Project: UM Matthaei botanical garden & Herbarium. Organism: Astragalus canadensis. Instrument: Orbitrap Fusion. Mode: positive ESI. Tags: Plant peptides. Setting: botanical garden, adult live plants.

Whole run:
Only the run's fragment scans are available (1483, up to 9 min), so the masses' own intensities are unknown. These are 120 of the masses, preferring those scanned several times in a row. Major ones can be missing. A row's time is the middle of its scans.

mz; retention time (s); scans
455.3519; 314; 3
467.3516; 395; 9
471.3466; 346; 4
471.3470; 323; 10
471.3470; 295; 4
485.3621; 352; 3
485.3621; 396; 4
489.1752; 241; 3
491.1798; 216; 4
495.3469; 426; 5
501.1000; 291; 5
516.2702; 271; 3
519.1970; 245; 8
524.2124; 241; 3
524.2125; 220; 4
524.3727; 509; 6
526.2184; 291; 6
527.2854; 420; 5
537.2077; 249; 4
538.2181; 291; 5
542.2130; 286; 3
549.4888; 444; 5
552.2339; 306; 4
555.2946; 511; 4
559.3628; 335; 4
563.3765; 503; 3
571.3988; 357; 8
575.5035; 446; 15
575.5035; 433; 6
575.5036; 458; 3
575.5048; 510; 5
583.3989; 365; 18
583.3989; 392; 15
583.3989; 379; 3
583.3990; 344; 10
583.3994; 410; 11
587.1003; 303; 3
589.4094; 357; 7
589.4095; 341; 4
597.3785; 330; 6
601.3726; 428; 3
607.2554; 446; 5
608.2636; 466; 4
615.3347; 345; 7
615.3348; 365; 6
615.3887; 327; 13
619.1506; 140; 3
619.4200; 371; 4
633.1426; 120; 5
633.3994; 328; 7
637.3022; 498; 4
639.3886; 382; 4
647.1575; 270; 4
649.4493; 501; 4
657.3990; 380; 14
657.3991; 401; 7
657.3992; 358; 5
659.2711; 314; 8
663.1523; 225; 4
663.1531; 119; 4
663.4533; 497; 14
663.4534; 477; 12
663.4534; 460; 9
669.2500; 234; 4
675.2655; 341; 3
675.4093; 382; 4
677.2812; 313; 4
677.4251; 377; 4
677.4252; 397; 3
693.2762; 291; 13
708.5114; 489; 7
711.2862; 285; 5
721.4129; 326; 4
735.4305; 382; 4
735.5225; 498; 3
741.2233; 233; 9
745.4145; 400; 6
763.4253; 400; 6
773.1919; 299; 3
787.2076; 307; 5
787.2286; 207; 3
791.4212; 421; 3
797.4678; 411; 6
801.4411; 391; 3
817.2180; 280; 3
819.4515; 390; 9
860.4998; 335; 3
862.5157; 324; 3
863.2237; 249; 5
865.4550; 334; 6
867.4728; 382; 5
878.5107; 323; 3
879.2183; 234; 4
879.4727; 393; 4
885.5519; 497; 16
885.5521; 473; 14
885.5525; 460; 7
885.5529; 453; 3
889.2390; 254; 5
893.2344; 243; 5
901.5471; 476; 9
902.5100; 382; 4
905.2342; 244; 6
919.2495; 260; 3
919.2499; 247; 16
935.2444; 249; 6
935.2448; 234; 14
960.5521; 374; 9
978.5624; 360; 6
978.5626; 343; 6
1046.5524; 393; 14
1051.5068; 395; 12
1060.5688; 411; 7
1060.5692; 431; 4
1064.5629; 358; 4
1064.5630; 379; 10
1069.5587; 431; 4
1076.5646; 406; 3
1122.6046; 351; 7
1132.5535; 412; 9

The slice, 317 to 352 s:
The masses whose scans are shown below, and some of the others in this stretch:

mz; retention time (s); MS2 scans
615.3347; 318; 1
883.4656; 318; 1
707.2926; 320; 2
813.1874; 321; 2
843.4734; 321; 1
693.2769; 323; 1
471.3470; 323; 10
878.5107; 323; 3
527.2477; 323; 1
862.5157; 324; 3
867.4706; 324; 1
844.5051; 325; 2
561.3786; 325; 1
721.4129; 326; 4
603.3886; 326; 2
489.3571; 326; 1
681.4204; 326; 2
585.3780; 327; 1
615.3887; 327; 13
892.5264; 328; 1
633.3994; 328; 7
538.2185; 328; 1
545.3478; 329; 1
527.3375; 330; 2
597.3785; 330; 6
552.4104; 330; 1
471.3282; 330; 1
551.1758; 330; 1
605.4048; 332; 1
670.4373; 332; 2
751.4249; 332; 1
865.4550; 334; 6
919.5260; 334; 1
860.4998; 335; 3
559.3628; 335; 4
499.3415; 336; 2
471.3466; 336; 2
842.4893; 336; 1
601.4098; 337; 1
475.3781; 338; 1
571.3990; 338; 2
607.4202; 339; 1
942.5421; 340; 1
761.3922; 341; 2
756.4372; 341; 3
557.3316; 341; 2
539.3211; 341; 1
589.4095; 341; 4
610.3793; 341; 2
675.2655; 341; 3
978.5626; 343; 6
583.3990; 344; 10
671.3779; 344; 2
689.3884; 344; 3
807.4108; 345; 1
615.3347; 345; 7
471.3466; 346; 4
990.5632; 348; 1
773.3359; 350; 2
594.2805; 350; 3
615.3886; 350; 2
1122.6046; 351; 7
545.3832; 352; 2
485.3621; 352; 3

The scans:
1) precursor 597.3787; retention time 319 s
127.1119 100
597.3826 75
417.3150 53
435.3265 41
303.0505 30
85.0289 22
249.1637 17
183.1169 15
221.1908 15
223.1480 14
Ion formula probably C36H53O7+. Estimated probability 0.89.
Annotated peaks:
  85.0289 = C4H5O2+
  127.1119 = C8H15O+
  183.1169 = C14H15+
  221.1908 = C15H25O+
  223.1480 = C17H19+
  249.1637 = C19H21+
  303.0505 = C15H11O7+
  417.3150 = C30H41O+ (C6H12O6 lost)
  435.3265 = C30H43O2+ (C6H10O5 lost)
  597.3826 = precursor

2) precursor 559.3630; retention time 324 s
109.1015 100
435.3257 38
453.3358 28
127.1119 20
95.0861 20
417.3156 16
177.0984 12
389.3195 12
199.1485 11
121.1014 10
Ion formula C33H51O7+; adduct and structure open. Estimated probability 0.99.
Annotated peaks:
  95.0861 = C7H11+
  109.1015 = C8H13+
  121.1014 = C9H13+
  127.1119 = C8H15O+
  199.1485 = C15H19+
  389.3195 = C29H41+ (C4H10O7 lost)
  417.3156 = C30H41O+
  435.3257 = C30H43O2+ (C3H8O5 lost)
  453.3358 = C30H45O3+ (C3H6O4 lost)

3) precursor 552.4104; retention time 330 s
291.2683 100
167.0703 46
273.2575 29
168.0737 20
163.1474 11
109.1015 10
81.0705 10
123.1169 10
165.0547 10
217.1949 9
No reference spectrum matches. Ranked ion formulas (unconfirmed): C28H58NO9+ 0.60. Top candidate: [M+NH4]+ of C28H54O9. If C28H58NO9+: assigned product ions: 291.2683 C20H35O+, 273.2575 C20H33+, 217.1949 C16H25+, 167.0703 C9H11O3+, 165.0547 C9H9O3+, 109.1015 C8H13+, 81.0705 C6H9+.

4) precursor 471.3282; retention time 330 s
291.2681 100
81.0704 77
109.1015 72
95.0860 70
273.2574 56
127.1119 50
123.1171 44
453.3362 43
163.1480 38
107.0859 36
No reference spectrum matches. Ranked ion formulas (unconfirmed): C33H43O2+ 0.21. Low-mass fragments fit 163.1480 C12H19+, 109.1015 C8H13+, 107.0859 C8H11+, 95.0860 C7H11+, 81.0704 C6H9+.

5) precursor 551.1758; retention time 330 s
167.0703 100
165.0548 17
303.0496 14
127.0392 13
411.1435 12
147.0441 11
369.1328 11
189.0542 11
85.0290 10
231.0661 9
Ion formula probably C26H31O13+. Estimated probability 0.87.
Annotated peaks:
  85.0290 = C4H5O2+
  127.0392 = C6H7O3+
  147.0441 = C9H7O2+
  165.0548 = C9H9O3+
  167.0703 = C9H11O3+
  189.0542 = C11H9O3+
  231.0661 = C13H11O4+
  303.0496 = C15H11O7+
  369.1328 = C21H21O6+ (C5H10O7 lost)
  411.1435 = C23H23O7+ (C3H8O6 lost)

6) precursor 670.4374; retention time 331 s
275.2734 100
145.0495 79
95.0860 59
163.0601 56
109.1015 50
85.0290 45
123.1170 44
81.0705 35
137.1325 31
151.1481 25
C32H64NO13+; most likely C32H60O13 as [M+NH4]+. No structure assigned. Estimated probability 0.96.
Annotated peaks:
  81.0705 = C6H9+
  85.0290 = C4H5O2+
  95.0860 = C7H11+
  109.1015 = C8H13+
  137.1325 = C10H17+
  145.0495 = C6H9O4+
  151.1481 = C11H19+
  163.0601 = C6H11O5+
  275.2734 = C20H35+

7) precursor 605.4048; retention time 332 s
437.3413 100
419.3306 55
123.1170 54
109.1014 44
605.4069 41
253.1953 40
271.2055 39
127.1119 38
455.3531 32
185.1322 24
C35H57O8+; most likely C35H56O8 as [M+H]+. No structure assigned. Estimated probability 0.72.
Annotated peaks:
  109.1014 = C8H13+
  127.1119 = C8H15O+
  185.1322 = C14H17+
  253.1953 = C19H25+
  271.2055 = C19H27O+
  437.3413 = C30H45O2+ (C5H12O6 lost)
  455.3531 = C30H47O3+ (C5H10O5 lost)
  605.4069 = precursor

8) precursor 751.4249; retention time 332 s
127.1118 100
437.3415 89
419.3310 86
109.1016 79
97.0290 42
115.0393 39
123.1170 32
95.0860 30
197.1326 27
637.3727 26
C40H63O13+; most likely C40H62O13 as [M+H]+. No structure assigned. Estimated probability 0.74.
Annotated peaks:
  95.0860 = C7H11+
  97.0290 = C5H5O2+
  109.1016 = C8H13+
  115.0393 = C5H7O3+
  127.1118 = C8H15O+
  197.1326 = C15H17+
  419.3310 = C30H43O+
  437.3415 = C30H45O2+
  637.3727 = C38H53O8+

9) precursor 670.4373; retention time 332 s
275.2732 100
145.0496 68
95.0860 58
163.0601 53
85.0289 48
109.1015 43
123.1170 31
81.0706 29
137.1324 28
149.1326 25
C32H64NO13+; most likely C32H60O13 as [M+NH4]+. No structure assigned. Estimated probability 0.96.
Annotated peaks:
  81.0706 = C6H9+
  85.0289 = C4H5O2+
  95.0860 = C7H11+
  109.1015 = C8H13+
  137.1324 = C10H17+
  145.0496 = C6H9O4+
  149.1326 = C11H17+
  163.0601 = C6H11O5+
  275.2732 = C20H35+

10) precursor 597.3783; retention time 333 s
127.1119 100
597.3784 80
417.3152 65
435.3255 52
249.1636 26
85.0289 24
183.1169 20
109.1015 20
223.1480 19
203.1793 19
Ion formula probably C36H53O7+. Estimated probability 0.89.
Annotated peaks:
  85.0289 = C4H5O2+
  109.1015 = C8H13+
  127.1119 = C8H15O+
  183.1169 = C14H15+
  203.1793 = C15H23+
  223.1480 = C17H19+
  249.1636 = C19H21+
  417.3152 = C30H41O+ (C6H12O6 lost)
  435.3255 = C30H43O2+ (C6H10O5 lost)
  597.3784 = precursor

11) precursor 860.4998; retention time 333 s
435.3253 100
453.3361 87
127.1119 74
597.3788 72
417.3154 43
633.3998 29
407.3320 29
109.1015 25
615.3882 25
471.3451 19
C43H74NO16+; most likely C43H70O16 as [M+NH4]+. No structure assigned. Estimated probability 0.98.
Annotated peaks:
  109.1015 = C8H13+
  127.1119 = C8H15O+
  407.3320 = C29H43O+
  417.3154 = C30H41O+
  435.3253 = C30H43O2+
  453.3361 = C30H45O3+
  633.3998 = C36H57O9+

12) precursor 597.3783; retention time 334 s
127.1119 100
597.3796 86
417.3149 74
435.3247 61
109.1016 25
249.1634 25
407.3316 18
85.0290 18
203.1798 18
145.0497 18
Ion formula probably C36H53O7+. Estimated probability 0.89.
Annotated peaks:
  85.0290 = C4H5O2+
  109.1016 = C8H13+
  127.1119 = C8H15O+
  145.0497 = C6H9O4+
  203.1798 = C15H23+
  249.1634 = C19H21+
  407.3316 = C29H43O+ (C7H10O6 lost)
  417.3149 = C30H41O+ (C6H12O6 lost)
  435.3247 = C30H43O2+ (C6H10O5 lost)
  597.3796 = precursor

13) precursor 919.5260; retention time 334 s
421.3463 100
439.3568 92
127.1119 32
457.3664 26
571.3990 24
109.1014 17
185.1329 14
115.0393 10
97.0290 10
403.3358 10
C46H79O18+; most likely C46H78O18 as [M+H]+. No structure assigned. Estimated probability 0.83.
Annotated peaks:
  97.0290 = C5H5O2+
  109.1014 = C8H13+
  115.0393 = C5H7O3+
  127.1119 = C8H15O+
  185.1329 = C14H17+
  403.3358 = C30H43+
  421.3463 = C30H45O+
  439.3568 = C30H47O2+
  571.3990 = C35H55O6+

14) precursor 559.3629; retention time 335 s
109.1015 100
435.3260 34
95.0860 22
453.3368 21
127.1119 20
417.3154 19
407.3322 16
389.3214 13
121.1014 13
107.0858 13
Ion formula C33H51O7+; adduct and structure open. Estimated probability 0.99.
Annotated peaks:
  95.0860 = C7H11+
  107.0858 = C8H11+
  109.1015 = C8H13+
  121.1014 = C9H13+
  127.1119 = C8H15O+
  389.3214 = C29H41+ (C4H10O7 lost)
  407.3322 = C29H43O+ (C4H8O6 lost)
  417.3154 = C30H41O+
  435.3260 = C30H43O2+ (C3H8O5 lost)
  453.3368 = C30H45O3+ (C3H6O4 lost)

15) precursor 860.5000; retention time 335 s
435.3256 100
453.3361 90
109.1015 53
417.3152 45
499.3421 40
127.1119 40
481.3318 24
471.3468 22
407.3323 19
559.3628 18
C43H74NO16+; most likely C43H70O16 as [M+NH4]+. No structure assigned. Estimated probability 0.99.
Annotated peaks:
  109.1015 = C8H13+
  127.1119 = C8H15O+
  407.3323 = C29H43O+
  417.3152 = C30H41O+
  435.3256 = C30H43O2+
  453.3361 = C30H45O3+
  471.3468 = C30H47O4+
  499.3421 = C31H47O5+
  559.3628 = C33H51O7+

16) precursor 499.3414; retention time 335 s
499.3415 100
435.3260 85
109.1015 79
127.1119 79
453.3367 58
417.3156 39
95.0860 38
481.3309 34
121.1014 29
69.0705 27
Ion formula C31H47O5+; adduct and structure open. Estimated probability 0.99.
Annotated peaks:
  69.0705 = C5H9+
  95.0860 = C7H11+
  109.1015 = C8H13+
  121.1014 = C9H13+
  127.1119 = C8H15O+
  417.3156 = C30H41O+
  435.3260 = C30H43O2+ (CH2O2 + H2O lost)
  453.3367 = C30H45O3+ (CH2O2 lost)
  481.3309 = C31H45O4+ (H2O lost)
  499.3415 = precursor

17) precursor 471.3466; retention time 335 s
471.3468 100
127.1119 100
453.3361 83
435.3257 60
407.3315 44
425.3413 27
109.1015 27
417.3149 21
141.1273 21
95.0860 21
Ion formula C30H47O4+; adduct and structure open. Estimated probability 1.00.
Annotated peaks:
  95.0860 = C7H11+
  109.1015 = C8H13+
  127.1119 = C8H15O+
  141.1273 = C9H17O+
  407.3315 = C29H43O+ (CH2O2 + H2O lost)
  417.3149 = C30H41O+ (3 H2O lost)
  425.3413 = C29H45O2+ (CH2O2 lost)
  435.3257 = C30H43O2+ (2 H2O lost)
  453.3361 = C30H45O3+ (H2O lost)
  471.3468 = precursor

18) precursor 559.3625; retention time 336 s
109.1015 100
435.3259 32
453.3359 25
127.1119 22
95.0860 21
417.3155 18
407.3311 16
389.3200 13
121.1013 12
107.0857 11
Ion formula C33H51O7+; adduct and structure open. Estimated probability 0.99.
Annotated peaks:
  95.0860 = C7H11+
  107.0857 = C8H11+
  109.1015 = C8H13+
  121.1013 = C9H13+
  127.1119 = C8H15O+
  389.3200 = C29H41+ (C4H10O7 lost)
  407.3311 = C29H43O+ (C4H8O6 lost)
  417.3155 = C30H41O+
  435.3259 = C30H43O2+ (C3H8O5 lost)
  453.3359 = C30H45O3+ (C3H6O4 lost)

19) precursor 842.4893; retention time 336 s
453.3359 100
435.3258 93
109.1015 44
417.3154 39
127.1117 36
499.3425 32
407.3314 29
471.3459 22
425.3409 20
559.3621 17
C43H72NO15+; most likely C43H68O15 as [M+NH4]+. No structure assigned. Estimated probability 0.83.
Annotated peaks:
  109.1015 = C8H13+
  127.1117 = C8H15O+
  407.3314 = C29H43O+
  417.3154 = C30H41O+
  425.3409 = C29H45O2+
  435.3258 = C30H43O2+
  453.3359 = C30H45O3+
  471.3459 = C30H47O4+
  499.3425 = C31H47O5+
  559.3621 = C33H51O7+

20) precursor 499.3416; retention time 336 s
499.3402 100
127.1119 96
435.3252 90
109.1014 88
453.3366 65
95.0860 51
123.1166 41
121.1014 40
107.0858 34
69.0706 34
Ion formula C31H47O5+; adduct and structure open. Estimated probability 0.99.
Annotated peaks:
  69.0706 = C5H9+
  95.0860 = C7H11+
  107.0858 = C8H11+
  109.1014 = C8H13+
  121.1014 = C9H13+
  127.1119 = C8H15O+
  435.3252 = C30H43O2+ (CH2O2 + H2O lost)
  453.3366 = C30H45O3+ (CH2O2 lost)
  499.3402 = precursor

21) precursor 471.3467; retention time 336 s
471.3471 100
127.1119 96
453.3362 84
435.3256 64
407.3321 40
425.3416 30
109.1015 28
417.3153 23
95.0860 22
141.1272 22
Ion formula C30H47O4+; adduct and structure open. Estimated probability 1.00.
Annotated peaks:
  95.0860 = C7H11+
  109.1015 = C8H13+
  127.1119 = C8H15O+
  141.1272 = C9H17O+
  407.3321 = C29H43O+ (CH2O2 + H2O lost)
  417.3153 = C30H41O+ (3 H2O lost)
  425.3416 = C29H45O2+ (CH2O2 lost)
  435.3256 = C30H43O2+ (2 H2O lost)
  453.3362 = C30H45O3+ (H2O lost)
  471.3471 = precursor

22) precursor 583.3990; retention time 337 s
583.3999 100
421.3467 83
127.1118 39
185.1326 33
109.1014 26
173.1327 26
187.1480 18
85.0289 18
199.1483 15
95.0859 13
Ion formula C36H55O6+; adduct and structure open. Estimated probability 0.98.
Annotated peaks:
  85.0289 = C4H5O2+
  95.0859 = C7H11+
  109.1014 = C8H13+
  127.1118 = C8H15O+
  173.1327 = C13H17+
  185.1326 = C14H17+
  187.1480 = C14H19+
  199.1483 = C15H19+
  421.3467 = C30H45O+ (C6H10O5 lost)
  583.3999 = precursor

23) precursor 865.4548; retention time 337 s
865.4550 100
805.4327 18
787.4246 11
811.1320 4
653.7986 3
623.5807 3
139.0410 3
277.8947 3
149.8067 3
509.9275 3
Comes out with scan 11, and together they fit one molecule, C43H70O16, as [M+NH4]+ there and [M+Na]+ here. That would make the ion C43H70NaO16+.
Annotated peaks:
  805.4327 = C41H66NaO14+ (C2H4O2 lost)
  865.4550 = precursor

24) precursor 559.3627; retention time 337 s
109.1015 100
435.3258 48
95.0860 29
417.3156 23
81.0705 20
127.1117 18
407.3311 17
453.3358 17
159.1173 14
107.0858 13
Ion formula C33H51O7+; adduct and structure open. Estimated probability 0.99.
Annotated peaks:
  81.0705 = C6H9+
  95.0860 = C7H11+
  107.0858 = C8H11+
  109.1015 = C8H13+
  127.1117 = C8H15O+
  159.1173 = C12H15+
  407.3311 = C29H43O+ (C4H8O6 lost)
  417.3156 = C30H41O+
  435.3258 = C30H43O2+ (C3H8O5 lost)
  453.3358 = C30H45O3+ (C3H6O4 lost)

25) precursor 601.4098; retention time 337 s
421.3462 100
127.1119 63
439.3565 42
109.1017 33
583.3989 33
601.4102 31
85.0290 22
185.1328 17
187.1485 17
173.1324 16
Ion formula C36H57O7+; adduct and structure open. Estimated probability 1.00.
Annotated peaks:
  85.0290 = C4H5O2+
  109.1017 = C8H13+
  127.1119 = C8H15O+
  173.1324 = C13H17+
  185.1328 = C14H17+
  187.1485 = C14H19+
  421.3462 = C30H45O+ (C6H12O6 lost)
  439.3565 = C30H47O2+ (C6H10O5 lost)
  583.3989 = C36H55O6+ (H2O lost)
  601.4102 = precursor

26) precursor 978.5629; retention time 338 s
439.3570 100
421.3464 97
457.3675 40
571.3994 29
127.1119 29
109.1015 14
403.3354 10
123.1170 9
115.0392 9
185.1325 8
C48H84NO19+; most likely C48H80O19 as [M+NH4]+. No structure assigned. Estimated probability 0.98.
Annotated peaks:
  109.1015 = C8H13+
  115.0392 = C5H7O3+
  127.1119 = C8H15O+
  185.1325 = C14H17+
  403.3354 = C30H43+
  421.3464 = C30H45O+
  439.3570 = C30H47O2+
  457.3675 = C30H49O3+
  571.3994 = C35H55O6+

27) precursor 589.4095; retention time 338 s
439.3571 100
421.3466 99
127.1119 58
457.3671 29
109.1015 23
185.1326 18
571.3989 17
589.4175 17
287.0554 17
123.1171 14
Ion formula C35H57O7+; adduct and structure open. Estimated probability 0.99.
Annotated peaks:
  109.1015 = C8H13+
  127.1119 = C8H15O+
  185.1326 = C14H17+
  421.3466 = C30H45O+ (C5H12O6 lost)
  439.3571 = C30H47O2+ (C5H10O5 lost)
  457.3671 = C30H49O3+ (C5H8O4 lost)
  571.3989 = C35H55O6+ (H2O lost)
  589.4175 = precursor

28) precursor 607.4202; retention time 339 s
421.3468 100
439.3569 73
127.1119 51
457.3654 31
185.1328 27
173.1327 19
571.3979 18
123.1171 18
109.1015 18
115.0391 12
C35H59O8+; most likely C35H58O8 as [M+H]+. No structure assigned. Estimated probability 0.84.
Annotated peaks:
  109.1015 = C8H13+
  115.0391 = C5H7O3+
  127.1119 = C8H15O+
  173.1327 = C13H17+
  185.1328 = C14H17+
  439.3569 = C30H47O2+ (C5H12O6 lost)
  571.3979 = C35H55O6+ (2 H2O lost)

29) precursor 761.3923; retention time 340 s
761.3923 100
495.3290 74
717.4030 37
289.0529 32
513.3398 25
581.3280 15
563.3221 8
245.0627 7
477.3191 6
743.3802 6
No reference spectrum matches. No formula scored well. Losses from the precursor: CO2 to 717.4030, C6H12O6 to 581.3280.

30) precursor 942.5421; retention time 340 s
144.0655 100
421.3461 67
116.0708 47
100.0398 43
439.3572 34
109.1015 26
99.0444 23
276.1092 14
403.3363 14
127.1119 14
Ion formula probably C48H80NO17+. Estimated probability 0.62.
Annotated peaks:
  99.0444 = C5H7O2+
  109.1015 = C8H13+
  127.1119 = C8H15O+
  276.1092 = C11H18NO7+
  403.3363 = C30H43+
  421.3461 = C30H45O+
  439.3572 = C30H47O2+

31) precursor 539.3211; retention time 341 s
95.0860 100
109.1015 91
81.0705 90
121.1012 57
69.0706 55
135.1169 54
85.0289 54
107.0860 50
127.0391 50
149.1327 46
C29H47O9+; most likely C29H46O9 as [M+H]+. No structure assigned. Estimated probability 0.77.
Annotated peaks:
  69.0706 = C5H9+
  81.0705 = C6H9+
  85.0289 = C4H5O2+
  95.0860 = C7H11+
  107.0860 = C8H11+
  109.1015 = C8H13+
  121.1012 = C9H13+
  127.0391 = C6H7O3+
  135.1169 = C10H15+
  149.1327 = C11H17+

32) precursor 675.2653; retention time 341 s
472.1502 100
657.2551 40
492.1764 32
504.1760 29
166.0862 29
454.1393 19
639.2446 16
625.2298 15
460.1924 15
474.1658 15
C35H39N4O10+; most likely C35H38N4O10 as [M+H]+. No structure assigned. Estimated probability 0.89.
Annotated peaks:
  166.0862 = C9H12NO2+
  454.1393 = C26H20N3O5+
  472.1502 = C26H22N3O6+
  474.1658 = C26H24N3O6+
  492.1764 = C26H26N3O7+ (C9H13NO3 lost)
  504.1760 = C27H26N3O7+ (C8H13NO3 lost)
  625.2298 = C34H33N4O8+
  639.2446 = C35H35N4O8+ (2 H2O lost)
  657.2551 = C35H37N4O9+ (H2O lost)

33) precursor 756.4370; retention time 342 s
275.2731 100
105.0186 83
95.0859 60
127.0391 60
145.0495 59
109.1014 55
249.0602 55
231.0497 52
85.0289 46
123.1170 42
Ion formula probably C35H66NO16+. Estimated probability 0.56.
Annotated peaks:
  85.0289 = C4H5O2+
  95.0859 = C7H11+
  105.0186 = C3H5O4+
  109.1014 = C8H13+
  127.0391 = C6H7O3+
  145.0495 = C6H9O4+
  231.0497 = C9H11O7+
  249.0602 = C9H13O8+
  275.2731 = C20H35+

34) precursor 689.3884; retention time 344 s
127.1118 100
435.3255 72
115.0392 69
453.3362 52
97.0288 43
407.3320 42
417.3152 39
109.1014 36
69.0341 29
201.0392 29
Ion formula probably C38H57O11+. Estimated probability 0.80.
Annotated peaks:
  69.0341 = C4H5O+
  97.0288 = C5H5O2+
  109.1014 = C8H13+
  115.0392 = C5H7O3+
  127.1118 = C8H15O+
  201.0392 = C8H9O6+
  407.3320 = C29H43O+
  417.3152 = C30H41O+
  435.3255 = C30H43O2+
  453.3362 = C30H45O3+

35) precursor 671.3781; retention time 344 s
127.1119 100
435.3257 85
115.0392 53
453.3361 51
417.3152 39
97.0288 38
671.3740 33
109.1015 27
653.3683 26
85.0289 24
Ion formula probably C38H55O10+. Estimated probability 0.78.
Annotated peaks:
  85.0289 = C4H5O2+
  97.0288 = C5H5O2+
  109.1015 = C8H13+
  115.0392 = C5H7O3+
  127.1119 = C8H15O+
  417.3152 = C30H41O+
  435.3257 = C30H43O2+
  453.3361 = C30H45O3+
  653.3683 = C38H53O9+ (H2O lost)
  671.3740 = precursor

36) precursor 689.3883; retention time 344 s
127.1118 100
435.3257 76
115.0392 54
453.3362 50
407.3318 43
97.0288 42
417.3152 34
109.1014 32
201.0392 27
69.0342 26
Ion formula probably C38H57O11+. Estimated probability 0.80.
Annotated peaks:
  69.0342 = C4H5O+
  97.0288 = C5H5O2+
  109.1014 = C8H13+
  115.0392 = C5H7O3+
  127.1118 = C8H15O+
  201.0392 = C8H9O6+
  407.3318 = C29H43O+
  417.3152 = C30H41O+
  435.3257 = C30H43O2+
  453.3362 = C30H45O3+

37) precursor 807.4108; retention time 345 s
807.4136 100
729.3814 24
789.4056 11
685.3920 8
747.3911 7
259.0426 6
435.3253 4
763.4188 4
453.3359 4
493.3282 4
Ion formula probably C40H64NaO15+. This ion alone may not settle the call. Estimated probability 0.61.
Annotated peaks:
  259.0426 = C8H12NaO8+
  493.3282 = C30H46NaO4+
  685.3920 = C37H58NaO10+ (C3H6O5 lost)
  729.3814 = C38H58NaO12+ (C2H6O3 lost)
  747.3911 = C38H60NaO13+ (C2H4O2 lost)
  789.4056 = C40H62NaO14+ (H2O lost)
  807.4136 = precursor

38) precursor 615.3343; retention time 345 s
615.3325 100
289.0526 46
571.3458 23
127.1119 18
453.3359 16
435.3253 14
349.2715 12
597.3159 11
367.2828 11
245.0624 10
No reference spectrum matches. No formula scored well. Losses from the precursor: CO2 to 571.3458.

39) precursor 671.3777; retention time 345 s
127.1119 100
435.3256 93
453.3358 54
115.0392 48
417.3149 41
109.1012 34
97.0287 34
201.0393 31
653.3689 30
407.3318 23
Ion formula probably C38H55O10+. Estimated probability 0.78.
Annotated peaks:
  97.0287 = C5H5O2+
  109.1012 = C8H13+
  115.0392 = C5H7O3+
  127.1119 = C8H15O+
  201.0393 = C8H9O6+
  407.3318 = C29H43O+
  417.3149 = C30H41O+
  435.3256 = C30H43O2+
  453.3358 = C30H45O3+
  653.3689 = C38H53O9+ (H2O lost)

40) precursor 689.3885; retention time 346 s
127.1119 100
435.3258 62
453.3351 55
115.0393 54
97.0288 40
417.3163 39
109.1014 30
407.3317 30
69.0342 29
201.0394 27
Ion formula probably C38H57O11+. Estimated probability 0.80.
Annotated peaks:
  69.0342 = C4H5O+
  97.0288 = C5H5O2+
  109.1014 = C8H13+
  115.0393 = C5H7O3+
  127.1119 = C8H15O+
  201.0394 = C8H9O6+
  407.3317 = C29H43O+
  417.3163 = C30H41O+
  435.3258 = C30H43O2+

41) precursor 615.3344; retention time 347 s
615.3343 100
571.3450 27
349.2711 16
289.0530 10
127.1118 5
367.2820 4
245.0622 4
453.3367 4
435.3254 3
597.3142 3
C29H52NaO12+; most likely C29H52O12 as [M+Na]+. No structure assigned. This scan alone may not settle the call. Estimated probability 0.81.
Annotated peaks:
  127.1118 = C8H15O+
  289.0530 = C9H14NaO9+
  349.2711 = C20H38NaO3+
  367.2820 = C20H40NaO4+
  571.3450 = C28H52NaO10+ (CO2 lost)
  615.3343 = precursor

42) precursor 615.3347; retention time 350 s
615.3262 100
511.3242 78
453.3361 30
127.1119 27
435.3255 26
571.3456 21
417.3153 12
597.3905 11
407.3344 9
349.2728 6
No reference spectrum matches. Ranked ion formulas (unconfirmed): C29H52NaO12+ 0.09. Losses from the precursor: CO2 to 571.3456.

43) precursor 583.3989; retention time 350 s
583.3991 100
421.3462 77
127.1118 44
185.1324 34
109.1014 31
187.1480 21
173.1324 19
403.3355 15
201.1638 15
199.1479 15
Ion formula C36H55O6+; adduct and structure open. Estimated probability 0.98.
Annotated peaks:
  109.1014 = C8H13+
  127.1118 = C8H15O+
  173.1324 = C13H17+
  185.1324 = C14H17+
  187.1480 = C14H19+
  199.1479 = C15H19+
  201.1638 = C15H21+
  403.3355 = C30H43+ (C6H12O6 lost)
  421.3462 = C30H45O+ (C6H10O5 lost)
  583.3991 = precursor

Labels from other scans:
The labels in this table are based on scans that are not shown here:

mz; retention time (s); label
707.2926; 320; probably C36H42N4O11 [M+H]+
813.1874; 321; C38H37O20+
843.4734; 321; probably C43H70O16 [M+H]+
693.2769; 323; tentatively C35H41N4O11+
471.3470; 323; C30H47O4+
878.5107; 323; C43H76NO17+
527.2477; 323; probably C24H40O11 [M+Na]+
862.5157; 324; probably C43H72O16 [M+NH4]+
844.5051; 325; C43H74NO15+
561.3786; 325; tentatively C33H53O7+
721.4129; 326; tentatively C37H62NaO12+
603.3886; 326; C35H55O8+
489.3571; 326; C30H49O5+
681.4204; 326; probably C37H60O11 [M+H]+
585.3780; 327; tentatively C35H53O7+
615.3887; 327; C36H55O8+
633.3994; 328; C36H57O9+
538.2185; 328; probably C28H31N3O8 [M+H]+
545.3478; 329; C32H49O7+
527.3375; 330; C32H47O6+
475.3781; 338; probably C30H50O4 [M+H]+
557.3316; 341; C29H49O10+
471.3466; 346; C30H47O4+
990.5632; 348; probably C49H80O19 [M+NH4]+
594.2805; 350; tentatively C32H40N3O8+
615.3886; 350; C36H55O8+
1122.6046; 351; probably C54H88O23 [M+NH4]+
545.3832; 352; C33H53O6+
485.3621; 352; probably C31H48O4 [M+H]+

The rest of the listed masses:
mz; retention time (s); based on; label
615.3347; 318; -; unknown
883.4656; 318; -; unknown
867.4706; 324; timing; probably [M+Na]+ of the molecule that gives 862.5157 (C43H72O16)
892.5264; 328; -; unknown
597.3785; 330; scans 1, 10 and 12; tentatively C36H53O7+
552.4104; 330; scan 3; unknown
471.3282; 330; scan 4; unknown
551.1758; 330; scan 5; tentatively C26H31O13+
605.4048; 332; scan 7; probably C35H56O8 [M+H]+
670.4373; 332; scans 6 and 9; probably C32H60O13 [M+NH4]+
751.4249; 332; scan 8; probably C40H62O13 [M+H]+
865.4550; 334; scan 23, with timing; probably [M+Na]+ of the molecule that gives 860.4998 (C43H70O16)
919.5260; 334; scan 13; probably C46H78O18 [M+H]+
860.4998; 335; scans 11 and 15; probably C43H70O16 [M+NH4]+
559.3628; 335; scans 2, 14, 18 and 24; C33H51O7+
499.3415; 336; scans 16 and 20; C31H47O5+
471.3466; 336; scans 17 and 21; C30H47O4+
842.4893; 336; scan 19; probably C43H68O15 [M+NH4]+
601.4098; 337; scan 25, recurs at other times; C36H57O7+ (perhaps background, or a peak's tail)
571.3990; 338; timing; probably [M+H-2H2O]+ of the molecule that gives 607.4202 (C35H58O8)
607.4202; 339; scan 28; probably C35H58O8 [M+H]+
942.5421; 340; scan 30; tentatively C48H80NO17+
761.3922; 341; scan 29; unknown
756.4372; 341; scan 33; tentatively C35H66NO16+
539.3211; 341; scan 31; probably C29H46O9 [M+H]+
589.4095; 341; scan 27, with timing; probably [M+H-H2O]+ of the molecule that gives 607.4202 (C35H58O8)
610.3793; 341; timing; probably [M+NH4]+ of the molecule that gives 615.3347 (C29H52O12)
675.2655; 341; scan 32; probably C35H38N4O10 [M+H]+
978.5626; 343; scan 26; probably C48H80O19 [M+NH4]+
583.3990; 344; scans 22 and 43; C36H55O6+
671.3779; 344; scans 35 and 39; tentatively C38H55O10+
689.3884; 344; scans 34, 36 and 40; tentatively C38H57O11+
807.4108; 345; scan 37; tentatively C40H64NaO15+
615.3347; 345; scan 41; probably C29H52O12 [M+Na]+
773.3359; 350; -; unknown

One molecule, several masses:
- At 324 s, 2 masses probably come from one molecule, C43H72O16: 862.5157 [M+NH4]+ and 867.4706 [M+Na]+.
- At 335 s, 2 masses probably come from one molecule, C43H70O16: 860.4998 [M+NH4]+ and 865.4550 [M+Na]+.
- At 339 s, 3 masses probably come from one molecule, C35H58O8: 607.4202 [M+H]+, 589.4095 [M+H-H2O]+ and 571.3990 [M+H-2H2O]+.
- At 345 s, 2 masses probably come from one molecule, C29H52O12: 615.3347 [M+Na]+ and 610.3793 [M+NH4]+.